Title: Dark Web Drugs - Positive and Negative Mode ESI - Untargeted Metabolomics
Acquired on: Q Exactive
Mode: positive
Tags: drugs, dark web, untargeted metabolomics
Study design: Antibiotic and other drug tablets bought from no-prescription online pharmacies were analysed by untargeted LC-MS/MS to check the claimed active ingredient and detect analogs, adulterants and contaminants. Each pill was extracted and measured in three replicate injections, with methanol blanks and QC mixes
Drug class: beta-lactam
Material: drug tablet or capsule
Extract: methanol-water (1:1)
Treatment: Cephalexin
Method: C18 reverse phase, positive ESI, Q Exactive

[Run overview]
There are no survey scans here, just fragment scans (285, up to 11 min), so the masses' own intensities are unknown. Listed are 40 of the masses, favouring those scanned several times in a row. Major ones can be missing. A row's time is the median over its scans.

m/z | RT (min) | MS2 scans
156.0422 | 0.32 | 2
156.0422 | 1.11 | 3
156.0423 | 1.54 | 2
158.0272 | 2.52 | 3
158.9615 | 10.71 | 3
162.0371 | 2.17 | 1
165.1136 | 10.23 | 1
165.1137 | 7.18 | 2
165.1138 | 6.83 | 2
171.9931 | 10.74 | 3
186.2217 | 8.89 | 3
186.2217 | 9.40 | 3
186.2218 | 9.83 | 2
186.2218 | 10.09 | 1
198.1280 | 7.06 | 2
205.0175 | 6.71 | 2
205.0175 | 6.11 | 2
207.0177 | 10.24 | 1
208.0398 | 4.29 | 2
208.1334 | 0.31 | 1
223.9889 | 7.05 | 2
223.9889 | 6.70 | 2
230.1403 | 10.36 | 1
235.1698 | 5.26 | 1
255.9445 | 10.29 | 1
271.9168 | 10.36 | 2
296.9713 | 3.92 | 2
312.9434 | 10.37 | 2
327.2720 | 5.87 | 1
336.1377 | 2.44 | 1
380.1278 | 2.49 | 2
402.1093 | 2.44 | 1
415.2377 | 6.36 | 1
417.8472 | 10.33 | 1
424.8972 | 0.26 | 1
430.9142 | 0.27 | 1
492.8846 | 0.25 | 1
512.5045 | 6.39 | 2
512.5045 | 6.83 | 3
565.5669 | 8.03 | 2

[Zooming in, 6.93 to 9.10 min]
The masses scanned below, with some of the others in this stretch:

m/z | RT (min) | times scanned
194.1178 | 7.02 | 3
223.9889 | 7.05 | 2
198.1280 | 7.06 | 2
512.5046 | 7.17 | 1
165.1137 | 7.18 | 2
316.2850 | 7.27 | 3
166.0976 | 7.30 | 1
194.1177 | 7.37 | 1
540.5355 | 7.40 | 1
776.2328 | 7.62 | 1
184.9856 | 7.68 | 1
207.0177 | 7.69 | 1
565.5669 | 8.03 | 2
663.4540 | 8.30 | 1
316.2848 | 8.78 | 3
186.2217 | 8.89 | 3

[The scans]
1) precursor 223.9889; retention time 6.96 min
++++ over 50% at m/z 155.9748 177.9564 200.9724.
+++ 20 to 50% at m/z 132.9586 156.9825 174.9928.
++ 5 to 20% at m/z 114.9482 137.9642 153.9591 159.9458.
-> Reads as inorganic or metal-containing ion.

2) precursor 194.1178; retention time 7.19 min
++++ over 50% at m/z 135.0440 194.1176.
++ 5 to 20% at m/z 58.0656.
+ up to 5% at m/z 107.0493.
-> [M]+ of C11H16NO2; best candidate, uncertain: (4-carboxyphenyl)methyl-trimethylazanium, C[N+](C)(C)Cc1ccc(C(=O)O)cc1.
Annotated peaks:
- 194.1176 precursor
- 135.0440 C8H7O2+ loss of C3H9N
- 107.0493 C7H7O+ loss of C4H9NO
- 58.0656 C3H8N+ loss of C8H8O2
Possible structures for C11H16NO2 [M]+ (probability):
- (4-carboxyphenyl)methyl-trimethylazanium, C[N+](C)(C)Cc1ccc(C(=O)O)cc1 0.58
- (3-carboxyphenyl)methyl-trimethylazanium, C[N+](C)(C)Cc1cccc(C(=O)O)c1 0.06
- something else 0.36

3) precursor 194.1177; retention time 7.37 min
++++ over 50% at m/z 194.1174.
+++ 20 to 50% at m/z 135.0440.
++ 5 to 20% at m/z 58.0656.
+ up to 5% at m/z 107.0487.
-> [M]+ of C11H16NO2; best candidate, uncertain: (4-carboxyphenyl)methyl-trimethylazanium, C[N+](C)(C)Cc1ccc(C(=O)O)cc1.
Annotated peaks:
- 194.1174 precursor
- 135.0440 C8H7O2+ loss of C3H9N
- 107.0487 C7H7O+ loss of C4H9NO
- 58.0656 C3H8N+ loss of C8H8O2
Possible structures for C11H16NO2 [M]+ (probability):
- (4-carboxyphenyl)methyl-trimethylazanium, C[N+](C)(C)Cc1ccc(C(=O)O)cc1 0.58
- (3-carboxyphenyl)methyl-trimethylazanium, C[N+](C)(C)Cc1cccc(C(=O)O)c1 0.06
- something else 0.36

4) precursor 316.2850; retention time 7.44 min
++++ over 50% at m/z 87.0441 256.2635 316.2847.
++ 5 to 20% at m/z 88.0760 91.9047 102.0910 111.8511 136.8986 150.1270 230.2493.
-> Ion C18H38NO3+, likely [M+H]+ of C18H37NO3; structure open.
Annotated peaks:
- 316.2847 precursor
- 256.2635 C16H34NO+ loss of C2H4O2
- 150.1270 C10H16N+
- 102.0910 C5H12NO+
- 88.0760 C4H10NO+
- 87.0441 C4H7O2+
Possible structures for C18H37NO3 [M+H]+ (probability):
- 2-[dodecyl(2-hydroxyethyl)amino]ethyl acetate, CCCCCCCCCCCCN(CCO)CCOC(C)=O 0.51
- something else 0.49

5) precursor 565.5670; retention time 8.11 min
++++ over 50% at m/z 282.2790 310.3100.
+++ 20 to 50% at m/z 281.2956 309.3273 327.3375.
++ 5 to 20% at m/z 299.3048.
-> [M+H]+ of C36H72N2O2; probably N-[2-(hexadecanoylamino)ethyl]octadecanamide, CCCCCCCCCCCCCCCCCC(=O)NCCNC(=O)CCCCCCCCCCCCCCC or a near isomer. Likely class: Fatty Acyls.
Annotated peaks:
- 327.3375 C20H43N2O+
- 310.3100 C20H40NO+
- 309.3273 C20H41N2+
- 299.3048 C18H39N2O+
- 282.2790 C18H36NO+
- 281.2956 C18H37N2+

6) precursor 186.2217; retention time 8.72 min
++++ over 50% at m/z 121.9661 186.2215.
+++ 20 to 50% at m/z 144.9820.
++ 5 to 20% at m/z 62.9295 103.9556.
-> Ion formula probably C12H28N+. Much of the strong signal is not assigned to this ion.

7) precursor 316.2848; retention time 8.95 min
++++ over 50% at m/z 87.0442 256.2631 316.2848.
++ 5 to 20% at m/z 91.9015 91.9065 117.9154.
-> Ion C18H38NO3+, likely [M+H]+ of C18H37NO3; structure open.
Annotated peaks:
- 316.2848 precursor
- 256.2631 C16H34NO+ loss of C2H4O2
- 87.0442 C4H7O2+

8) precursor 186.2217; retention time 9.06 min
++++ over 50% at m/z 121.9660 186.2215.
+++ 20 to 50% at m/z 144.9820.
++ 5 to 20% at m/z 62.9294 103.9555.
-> Ion formula probably C12H28N+. Much of the strong signal is not assigned to this ion.

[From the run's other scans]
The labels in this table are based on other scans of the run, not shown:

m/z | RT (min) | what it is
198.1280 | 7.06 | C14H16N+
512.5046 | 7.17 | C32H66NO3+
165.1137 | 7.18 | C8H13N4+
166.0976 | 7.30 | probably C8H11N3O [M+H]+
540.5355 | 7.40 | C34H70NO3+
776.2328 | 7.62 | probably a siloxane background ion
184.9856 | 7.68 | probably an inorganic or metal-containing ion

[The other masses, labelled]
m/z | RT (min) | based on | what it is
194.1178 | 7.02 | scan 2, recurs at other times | tentatively (4-carboxyphenyl)methyl-trimethylazanium, C11H16NO2 [M]+, usually a lab contaminant (perhaps background, or a peak's tail)
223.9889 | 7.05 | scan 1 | probably an inorganic or metal-containing ion
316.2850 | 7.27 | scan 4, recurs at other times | probably C18H37NO3 [M+H]+ (perhaps background, or a peak's tail)
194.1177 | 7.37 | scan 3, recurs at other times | tentatively (4-carboxyphenyl)methyl-trimethylazanium, C11H16NO2 [M]+, usually a lab contaminant (perhaps background, or a peak's tail)
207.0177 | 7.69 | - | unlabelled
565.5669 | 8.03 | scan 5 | likely N-[2-(hexadecanoylamino)ethyl]octadecanamide or an isomer, C36H72N2O2 [M+H]+, usually a lab contaminant
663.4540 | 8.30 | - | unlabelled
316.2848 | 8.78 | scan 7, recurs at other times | probably C18H37NO3 [M+H]+ (perhaps background, or a peak's tail)
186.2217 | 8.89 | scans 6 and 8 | tentatively C12H28N+ (the spectrum may be mixed)